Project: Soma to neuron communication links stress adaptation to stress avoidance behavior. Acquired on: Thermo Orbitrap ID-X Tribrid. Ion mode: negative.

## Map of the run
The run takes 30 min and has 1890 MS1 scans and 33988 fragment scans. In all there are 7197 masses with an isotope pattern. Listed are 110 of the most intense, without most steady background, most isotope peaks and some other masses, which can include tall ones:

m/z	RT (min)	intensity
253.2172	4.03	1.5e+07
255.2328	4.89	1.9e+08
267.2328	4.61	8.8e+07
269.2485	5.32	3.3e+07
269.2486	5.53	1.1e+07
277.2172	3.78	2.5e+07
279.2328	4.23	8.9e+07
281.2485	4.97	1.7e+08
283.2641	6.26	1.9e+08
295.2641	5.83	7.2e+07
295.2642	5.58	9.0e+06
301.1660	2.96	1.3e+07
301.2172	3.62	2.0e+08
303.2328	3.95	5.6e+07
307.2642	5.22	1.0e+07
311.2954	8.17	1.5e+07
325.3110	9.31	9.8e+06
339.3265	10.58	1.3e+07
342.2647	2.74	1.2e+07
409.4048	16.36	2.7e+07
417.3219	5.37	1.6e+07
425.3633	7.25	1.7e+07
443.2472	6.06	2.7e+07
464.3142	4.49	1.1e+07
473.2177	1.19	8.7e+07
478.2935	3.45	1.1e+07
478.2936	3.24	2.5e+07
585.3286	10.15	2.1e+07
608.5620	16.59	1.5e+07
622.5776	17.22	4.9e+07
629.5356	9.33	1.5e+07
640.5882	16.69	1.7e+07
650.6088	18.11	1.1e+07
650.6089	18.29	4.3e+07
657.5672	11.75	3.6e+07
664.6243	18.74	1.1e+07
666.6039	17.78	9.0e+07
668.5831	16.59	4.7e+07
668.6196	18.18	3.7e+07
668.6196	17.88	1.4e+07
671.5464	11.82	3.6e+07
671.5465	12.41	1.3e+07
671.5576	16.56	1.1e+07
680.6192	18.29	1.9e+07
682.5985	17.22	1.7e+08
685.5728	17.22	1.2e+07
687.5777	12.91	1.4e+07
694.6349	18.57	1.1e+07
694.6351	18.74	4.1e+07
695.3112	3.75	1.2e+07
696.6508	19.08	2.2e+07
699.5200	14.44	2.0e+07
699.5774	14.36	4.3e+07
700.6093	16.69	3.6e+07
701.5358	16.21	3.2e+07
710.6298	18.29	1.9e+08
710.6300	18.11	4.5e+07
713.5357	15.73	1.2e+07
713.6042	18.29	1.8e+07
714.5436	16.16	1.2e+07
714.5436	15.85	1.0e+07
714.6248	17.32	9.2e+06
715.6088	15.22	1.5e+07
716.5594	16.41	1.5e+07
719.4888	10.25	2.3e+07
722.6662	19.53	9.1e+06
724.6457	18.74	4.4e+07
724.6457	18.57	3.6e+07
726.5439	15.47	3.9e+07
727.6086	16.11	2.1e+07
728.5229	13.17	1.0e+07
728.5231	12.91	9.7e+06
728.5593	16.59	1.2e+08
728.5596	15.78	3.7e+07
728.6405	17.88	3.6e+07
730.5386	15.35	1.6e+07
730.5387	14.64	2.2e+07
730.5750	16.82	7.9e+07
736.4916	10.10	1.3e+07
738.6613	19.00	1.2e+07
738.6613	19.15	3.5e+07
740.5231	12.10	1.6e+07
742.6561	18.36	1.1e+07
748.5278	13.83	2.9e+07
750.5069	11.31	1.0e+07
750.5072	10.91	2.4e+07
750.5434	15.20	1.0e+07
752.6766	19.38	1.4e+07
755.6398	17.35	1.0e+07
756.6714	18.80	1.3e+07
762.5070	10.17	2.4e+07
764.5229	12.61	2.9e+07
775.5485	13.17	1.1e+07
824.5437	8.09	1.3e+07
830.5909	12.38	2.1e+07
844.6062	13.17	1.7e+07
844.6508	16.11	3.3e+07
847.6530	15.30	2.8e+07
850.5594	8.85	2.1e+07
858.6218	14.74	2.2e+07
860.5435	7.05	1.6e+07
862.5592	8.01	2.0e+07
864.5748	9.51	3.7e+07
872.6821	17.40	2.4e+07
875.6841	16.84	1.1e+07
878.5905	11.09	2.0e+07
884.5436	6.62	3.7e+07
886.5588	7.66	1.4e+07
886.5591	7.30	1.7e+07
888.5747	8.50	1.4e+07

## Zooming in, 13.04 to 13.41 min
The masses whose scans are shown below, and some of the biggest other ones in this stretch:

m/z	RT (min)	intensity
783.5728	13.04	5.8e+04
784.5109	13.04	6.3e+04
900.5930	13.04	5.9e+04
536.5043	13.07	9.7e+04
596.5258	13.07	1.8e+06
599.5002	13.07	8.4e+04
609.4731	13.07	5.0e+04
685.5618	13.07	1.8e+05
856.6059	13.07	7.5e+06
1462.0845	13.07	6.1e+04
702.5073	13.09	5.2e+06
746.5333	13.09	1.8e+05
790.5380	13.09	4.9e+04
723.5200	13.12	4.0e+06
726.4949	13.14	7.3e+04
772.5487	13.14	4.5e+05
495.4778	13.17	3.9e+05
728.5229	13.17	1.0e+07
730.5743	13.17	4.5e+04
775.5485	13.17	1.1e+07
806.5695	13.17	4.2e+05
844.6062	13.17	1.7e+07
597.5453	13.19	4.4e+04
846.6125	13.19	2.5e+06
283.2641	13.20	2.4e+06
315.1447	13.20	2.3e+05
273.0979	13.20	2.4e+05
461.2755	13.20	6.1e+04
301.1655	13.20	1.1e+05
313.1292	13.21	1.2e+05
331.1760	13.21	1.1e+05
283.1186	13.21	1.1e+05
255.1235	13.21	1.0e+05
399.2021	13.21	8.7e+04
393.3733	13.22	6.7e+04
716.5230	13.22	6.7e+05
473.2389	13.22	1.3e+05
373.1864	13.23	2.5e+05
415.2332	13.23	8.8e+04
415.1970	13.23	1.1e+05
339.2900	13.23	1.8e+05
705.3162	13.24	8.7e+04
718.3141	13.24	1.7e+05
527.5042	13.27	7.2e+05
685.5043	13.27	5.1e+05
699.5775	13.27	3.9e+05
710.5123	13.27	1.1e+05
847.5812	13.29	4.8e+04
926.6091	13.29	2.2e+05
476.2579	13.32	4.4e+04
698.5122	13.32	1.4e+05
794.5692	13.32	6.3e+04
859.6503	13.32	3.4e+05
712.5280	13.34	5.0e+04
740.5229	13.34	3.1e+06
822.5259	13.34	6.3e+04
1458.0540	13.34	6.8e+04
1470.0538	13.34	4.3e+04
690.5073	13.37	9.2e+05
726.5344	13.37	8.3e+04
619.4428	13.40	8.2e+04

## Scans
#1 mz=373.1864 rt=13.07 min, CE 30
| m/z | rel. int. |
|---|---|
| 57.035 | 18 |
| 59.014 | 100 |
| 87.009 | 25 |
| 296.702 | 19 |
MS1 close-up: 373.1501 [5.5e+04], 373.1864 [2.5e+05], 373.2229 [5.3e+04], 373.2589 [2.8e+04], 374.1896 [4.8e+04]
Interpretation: Composition C18H29O8-; not identified further.
Peaks:
87.009 = C3H3O3-
59.014 = C2H3O2-
57.035 = C3H5O-

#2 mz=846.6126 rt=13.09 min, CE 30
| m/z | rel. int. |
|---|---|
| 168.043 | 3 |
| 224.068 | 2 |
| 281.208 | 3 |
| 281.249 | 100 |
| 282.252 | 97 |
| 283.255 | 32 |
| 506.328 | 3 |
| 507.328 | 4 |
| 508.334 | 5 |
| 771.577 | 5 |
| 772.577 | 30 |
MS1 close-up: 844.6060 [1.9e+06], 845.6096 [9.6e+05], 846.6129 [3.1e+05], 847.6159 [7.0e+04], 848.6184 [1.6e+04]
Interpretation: Tentative composition C46H87NO10P-. The selected precursor is its M+2 isotope peak.

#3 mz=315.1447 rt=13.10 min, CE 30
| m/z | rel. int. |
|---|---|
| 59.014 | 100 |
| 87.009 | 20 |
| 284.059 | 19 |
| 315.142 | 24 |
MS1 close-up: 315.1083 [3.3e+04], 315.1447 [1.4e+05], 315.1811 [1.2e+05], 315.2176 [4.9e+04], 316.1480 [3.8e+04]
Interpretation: Composition C15H23O7-; not identified further. This scan alone may not settle the call. The spectrum may be mixed.
Peaks:
315.142 = precursor
87.009 = C3H3O3-
59.014 = C2H3O2-

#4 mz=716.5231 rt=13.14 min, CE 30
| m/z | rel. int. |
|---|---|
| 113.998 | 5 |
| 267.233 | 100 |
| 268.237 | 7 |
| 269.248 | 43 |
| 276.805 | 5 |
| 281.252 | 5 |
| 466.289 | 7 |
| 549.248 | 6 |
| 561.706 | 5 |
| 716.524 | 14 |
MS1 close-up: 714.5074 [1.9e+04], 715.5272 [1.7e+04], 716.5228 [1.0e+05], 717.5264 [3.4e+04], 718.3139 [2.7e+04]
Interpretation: Likely formula C39H76NO8P ([M-H]-, ion C39H75NO8P-).
Peaks:
716.524 = precursor
269.248 = C17H33O2-
267.233 = C17H31O2-

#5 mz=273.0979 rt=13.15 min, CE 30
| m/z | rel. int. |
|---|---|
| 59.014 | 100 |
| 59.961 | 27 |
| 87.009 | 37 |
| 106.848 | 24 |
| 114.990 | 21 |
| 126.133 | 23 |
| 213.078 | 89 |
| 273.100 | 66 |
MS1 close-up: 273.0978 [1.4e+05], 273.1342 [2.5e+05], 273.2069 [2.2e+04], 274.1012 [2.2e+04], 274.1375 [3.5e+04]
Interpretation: Composition C12H17O7-; not identified further.
Peaks:
273.100 = precursor
213.078 = C10H13O5-
87.009 = C3H3O3-
59.014 = C2H3O2-

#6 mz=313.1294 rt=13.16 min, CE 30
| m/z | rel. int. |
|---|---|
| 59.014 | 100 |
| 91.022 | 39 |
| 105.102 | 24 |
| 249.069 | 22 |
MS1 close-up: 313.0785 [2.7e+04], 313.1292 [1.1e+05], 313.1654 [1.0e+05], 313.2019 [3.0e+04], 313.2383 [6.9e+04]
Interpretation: Tentative composition C15H21O7-. This scan alone may not settle the call. The spectrum may be mixed.
Peaks:
59.014 = C2H3O2-

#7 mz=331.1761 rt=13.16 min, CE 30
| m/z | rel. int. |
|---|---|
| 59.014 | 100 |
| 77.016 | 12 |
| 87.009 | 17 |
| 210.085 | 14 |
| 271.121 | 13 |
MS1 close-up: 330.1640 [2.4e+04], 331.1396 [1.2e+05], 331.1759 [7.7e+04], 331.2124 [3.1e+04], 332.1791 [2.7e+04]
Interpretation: Composition C16H27O7-; not identified further. This scan alone may not settle the call. The spectrum may be mixed.
Peaks:
87.009 = C3H3O3-
59.014 = C2H3O2-

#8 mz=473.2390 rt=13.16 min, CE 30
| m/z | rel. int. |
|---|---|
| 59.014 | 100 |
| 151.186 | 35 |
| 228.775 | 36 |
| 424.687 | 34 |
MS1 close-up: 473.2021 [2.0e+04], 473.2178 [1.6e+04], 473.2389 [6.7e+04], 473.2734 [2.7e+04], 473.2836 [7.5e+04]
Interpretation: Tentative composition C23H37O10-. This scan alone may not settle the call. The spectrum may be mixed.

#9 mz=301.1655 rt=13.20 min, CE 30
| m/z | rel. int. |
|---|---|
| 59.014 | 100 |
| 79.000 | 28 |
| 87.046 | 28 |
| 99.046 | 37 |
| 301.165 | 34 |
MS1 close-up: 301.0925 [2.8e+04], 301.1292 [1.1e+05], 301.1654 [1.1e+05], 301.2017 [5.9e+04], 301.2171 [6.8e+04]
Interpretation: Composition C15H25O6-; not identified further.
Peaks:
301.165 = precursor
99.046 = C5H7O2-
87.046 = C4H7O2-
59.014 = C2H3O2-

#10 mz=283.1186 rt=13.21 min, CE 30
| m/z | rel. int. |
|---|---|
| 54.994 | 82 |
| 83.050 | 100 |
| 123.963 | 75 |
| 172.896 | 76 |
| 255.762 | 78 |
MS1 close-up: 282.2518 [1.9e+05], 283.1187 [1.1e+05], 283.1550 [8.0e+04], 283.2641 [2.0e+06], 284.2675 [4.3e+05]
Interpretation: Composition C14H19O6-; not identified further. This scan alone may not settle the call. The spectrum may be mixed.

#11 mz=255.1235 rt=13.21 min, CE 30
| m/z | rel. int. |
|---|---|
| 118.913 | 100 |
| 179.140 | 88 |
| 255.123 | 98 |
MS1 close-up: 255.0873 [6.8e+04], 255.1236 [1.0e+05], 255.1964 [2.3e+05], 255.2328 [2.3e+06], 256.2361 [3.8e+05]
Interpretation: Tentative composition C13H19O5-. This scan alone may not settle the call. The spectrum may be mixed.

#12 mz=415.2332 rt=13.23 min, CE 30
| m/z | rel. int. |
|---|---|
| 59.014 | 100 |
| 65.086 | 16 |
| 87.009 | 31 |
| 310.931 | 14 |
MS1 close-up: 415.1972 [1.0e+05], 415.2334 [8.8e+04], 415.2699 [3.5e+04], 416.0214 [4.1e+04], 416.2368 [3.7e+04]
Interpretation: Composition C21H35O8-; not identified further.
Peaks:
87.009 = C3H3O3-
59.014 = C2H3O2-

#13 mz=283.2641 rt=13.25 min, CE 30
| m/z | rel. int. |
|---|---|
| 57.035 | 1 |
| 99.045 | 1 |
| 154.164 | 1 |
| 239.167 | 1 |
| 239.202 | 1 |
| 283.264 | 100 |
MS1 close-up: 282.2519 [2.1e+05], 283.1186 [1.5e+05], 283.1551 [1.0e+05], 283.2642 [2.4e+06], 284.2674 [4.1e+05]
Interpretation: Tentative composition C18H35O2-.
Peaks:
283.264 = precursor
239.202 = C15H27O2-
99.045 = C5H7O2-
57.035 = C3H5O-

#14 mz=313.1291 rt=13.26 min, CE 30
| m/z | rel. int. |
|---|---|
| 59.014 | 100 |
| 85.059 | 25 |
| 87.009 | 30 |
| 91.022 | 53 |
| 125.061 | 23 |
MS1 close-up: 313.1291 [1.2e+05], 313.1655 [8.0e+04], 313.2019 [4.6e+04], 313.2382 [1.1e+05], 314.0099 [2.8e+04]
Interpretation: Tentative composition C15H21O7-. This scan alone may not settle the call. The spectrum may be mixed.
Peaks:
125.061 = C7H9O2-
87.009 = C3H3O3-
59.014 = C2H3O2-

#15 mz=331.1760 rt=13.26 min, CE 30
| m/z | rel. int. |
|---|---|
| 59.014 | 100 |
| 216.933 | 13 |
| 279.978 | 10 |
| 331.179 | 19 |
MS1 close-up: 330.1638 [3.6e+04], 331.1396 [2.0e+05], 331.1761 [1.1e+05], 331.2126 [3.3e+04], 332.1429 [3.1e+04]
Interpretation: Tentative composition C16H27O7-. The spectrum may be mixed.
Peaks:
331.179 = precursor
59.014 = C2H3O2-

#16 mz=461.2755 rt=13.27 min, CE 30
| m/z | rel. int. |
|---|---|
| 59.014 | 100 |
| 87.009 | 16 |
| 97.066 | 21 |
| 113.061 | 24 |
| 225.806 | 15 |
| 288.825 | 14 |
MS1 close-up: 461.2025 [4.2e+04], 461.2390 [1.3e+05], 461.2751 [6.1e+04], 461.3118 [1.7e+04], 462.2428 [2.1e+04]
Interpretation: Tentative composition C23H41O9-. Another ion of the same compound would help confirm this. The spectrum may be mixed.
Peaks:
113.061 = C6H9O2-
97.066 = C6H9O-
87.009 = C3H3O3-
59.014 = C2H3O2-

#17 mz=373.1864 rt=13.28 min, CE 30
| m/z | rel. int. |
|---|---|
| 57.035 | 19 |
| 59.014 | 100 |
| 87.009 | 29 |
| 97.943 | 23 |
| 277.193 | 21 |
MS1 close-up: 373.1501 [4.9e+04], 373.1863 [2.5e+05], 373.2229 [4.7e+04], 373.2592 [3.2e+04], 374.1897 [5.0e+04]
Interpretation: Tentative composition C18H29O8-.
Peaks:
87.009 = C3H3O3-
59.014 = C2H3O2-
57.035 = C3H5O-

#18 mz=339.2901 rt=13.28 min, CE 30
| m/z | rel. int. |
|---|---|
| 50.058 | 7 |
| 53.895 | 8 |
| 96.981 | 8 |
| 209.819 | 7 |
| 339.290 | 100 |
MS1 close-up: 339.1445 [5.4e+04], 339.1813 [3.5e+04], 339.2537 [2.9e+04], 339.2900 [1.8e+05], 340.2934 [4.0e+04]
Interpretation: Tentative composition C21H39O3-. The spectrum may be mixed.

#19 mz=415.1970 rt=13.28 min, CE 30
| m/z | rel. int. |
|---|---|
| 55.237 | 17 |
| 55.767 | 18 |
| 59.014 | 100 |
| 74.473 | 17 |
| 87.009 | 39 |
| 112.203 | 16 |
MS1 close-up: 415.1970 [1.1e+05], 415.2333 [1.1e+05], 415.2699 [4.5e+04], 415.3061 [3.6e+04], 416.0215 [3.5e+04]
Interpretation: Composition C20H31O9-; not identified further. The spectrum may be mixed.
Peaks:
87.009 = C3H3O3-
59.014 = C2H3O2-

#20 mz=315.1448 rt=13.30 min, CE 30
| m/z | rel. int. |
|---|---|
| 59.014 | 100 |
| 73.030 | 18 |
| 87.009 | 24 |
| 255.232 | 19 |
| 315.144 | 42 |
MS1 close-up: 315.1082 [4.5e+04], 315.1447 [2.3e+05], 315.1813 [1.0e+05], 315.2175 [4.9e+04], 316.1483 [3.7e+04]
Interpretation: Composition C15H23O7-; not identified further. This scan alone may not settle the call.
Peaks:
315.144 = precursor
87.009 = C3H3O3-
73.030 = C3H5O2-
59.014 = C2H3O2-

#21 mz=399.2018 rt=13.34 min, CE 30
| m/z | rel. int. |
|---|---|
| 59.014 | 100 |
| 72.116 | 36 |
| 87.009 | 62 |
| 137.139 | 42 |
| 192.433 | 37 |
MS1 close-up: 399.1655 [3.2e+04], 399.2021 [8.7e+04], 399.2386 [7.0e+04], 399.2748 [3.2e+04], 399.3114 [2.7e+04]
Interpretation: Tentative composition C20H31O8-. The spectrum may be mixed.
Peaks:
87.009 = C3H3O3-
59.014 = C2H3O2-

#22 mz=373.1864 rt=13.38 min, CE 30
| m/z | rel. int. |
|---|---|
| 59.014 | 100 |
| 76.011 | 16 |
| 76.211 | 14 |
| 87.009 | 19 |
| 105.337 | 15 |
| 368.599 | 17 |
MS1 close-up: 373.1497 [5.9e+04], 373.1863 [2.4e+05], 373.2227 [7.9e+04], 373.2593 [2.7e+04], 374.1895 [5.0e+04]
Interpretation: Composition C18H29O8-; not identified further. This scan alone may not settle the call.
Peaks:
87.009 = C3H3O3-
59.014 = C2H3O2-

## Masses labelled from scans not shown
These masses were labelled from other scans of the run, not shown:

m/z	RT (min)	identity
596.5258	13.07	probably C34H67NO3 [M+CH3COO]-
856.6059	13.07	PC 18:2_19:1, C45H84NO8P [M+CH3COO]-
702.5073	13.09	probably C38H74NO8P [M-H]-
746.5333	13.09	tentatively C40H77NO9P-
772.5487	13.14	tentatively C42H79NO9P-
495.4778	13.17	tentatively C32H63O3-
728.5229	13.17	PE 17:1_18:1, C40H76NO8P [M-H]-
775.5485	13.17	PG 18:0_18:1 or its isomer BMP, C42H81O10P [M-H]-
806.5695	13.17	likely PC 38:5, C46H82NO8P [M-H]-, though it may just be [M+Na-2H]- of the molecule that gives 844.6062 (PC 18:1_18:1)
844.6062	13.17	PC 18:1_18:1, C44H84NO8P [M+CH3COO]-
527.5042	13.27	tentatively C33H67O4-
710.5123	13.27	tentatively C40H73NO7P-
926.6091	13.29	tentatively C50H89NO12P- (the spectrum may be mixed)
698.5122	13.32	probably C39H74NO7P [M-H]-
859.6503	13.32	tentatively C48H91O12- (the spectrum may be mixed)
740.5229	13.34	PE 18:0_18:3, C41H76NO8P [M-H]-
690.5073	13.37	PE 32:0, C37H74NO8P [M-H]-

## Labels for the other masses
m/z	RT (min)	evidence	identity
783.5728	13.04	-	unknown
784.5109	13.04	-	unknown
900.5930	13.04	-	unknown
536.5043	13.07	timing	probably [M-H]- of the molecule that gives 596.5258 (C34H67NO3)
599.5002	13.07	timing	probably [M+NO3]- of the molecule that gives 596.5258 (C34H67NO3)
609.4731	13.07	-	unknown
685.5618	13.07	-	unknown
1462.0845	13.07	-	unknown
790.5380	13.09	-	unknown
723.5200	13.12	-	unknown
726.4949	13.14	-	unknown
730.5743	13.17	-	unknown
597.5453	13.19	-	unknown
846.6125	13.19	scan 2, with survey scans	probably an isotope peak of 844.6062
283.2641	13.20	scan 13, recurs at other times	tentatively C18H35O2- (perhaps background, or a peak's tail)
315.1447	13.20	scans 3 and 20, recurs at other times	probably C15H23O7- (the spectrum may be mixed) (perhaps background, or a peak's tail)
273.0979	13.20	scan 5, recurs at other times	C12H17O7- (perhaps background, or a peak's tail)
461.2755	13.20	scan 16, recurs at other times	tentatively C23H41O9- (the spectrum may be mixed) (perhaps background, or a peak's tail)
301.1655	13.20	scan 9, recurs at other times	C15H25O6- (perhaps background, or a peak's tail)
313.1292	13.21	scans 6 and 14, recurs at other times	tentatively C15H21O7- (the spectrum may be mixed) (perhaps background, or a peak's tail)
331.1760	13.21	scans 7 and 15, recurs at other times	probably C16H27O7- (the spectrum may be mixed) (perhaps background, or a peak's tail)
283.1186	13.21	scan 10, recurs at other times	probably C14H19O6- (the spectrum may be mixed) (perhaps background, or a peak's tail)
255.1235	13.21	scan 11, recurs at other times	tentatively C13H19O5- (the spectrum may be mixed) (perhaps background, or a peak's tail)
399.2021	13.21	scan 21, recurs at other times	tentatively C20H31O8- (the spectrum may be mixed) (perhaps background, or a peak's tail)
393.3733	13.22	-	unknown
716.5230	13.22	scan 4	probably C39H76NO8P [M-H]-
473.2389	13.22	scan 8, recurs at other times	tentatively C23H37O10- (the spectrum may be mixed) (perhaps background, or a peak's tail)
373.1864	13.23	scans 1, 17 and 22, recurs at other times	C18H29O8- (perhaps background, or a peak's tail)
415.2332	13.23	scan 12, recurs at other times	C21H35O8- (perhaps background, or a peak's tail)
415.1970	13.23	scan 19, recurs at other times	C20H31O9- (the spectrum may be mixed) (perhaps background, or a peak's tail)
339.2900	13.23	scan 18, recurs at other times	tentatively C21H39O3- (the spectrum may be mixed) (perhaps background, or a peak's tail)
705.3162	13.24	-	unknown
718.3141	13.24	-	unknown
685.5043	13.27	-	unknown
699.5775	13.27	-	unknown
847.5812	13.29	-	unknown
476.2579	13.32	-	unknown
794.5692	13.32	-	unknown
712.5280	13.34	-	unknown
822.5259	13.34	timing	probably [M-H+CH3COONa]- of the molecule that gives 740.5229 (PE 18:0_18:3)
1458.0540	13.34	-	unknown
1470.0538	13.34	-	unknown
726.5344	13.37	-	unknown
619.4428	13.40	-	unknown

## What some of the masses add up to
- At 13.07 min, 3 masses probably come from one molecule, C34H67NO3: 596.5258 [M+CH3COO]-, 536.5043 [M-H]- and 599.5002 [M+NO3]-.
- At 13.34 min, 2 masses probably come from one molecule, PE 18:0_18:3 (C41H76NO8P): 740.5229 [M-H]- and 822.5259 [M-H+CH3COONa]-.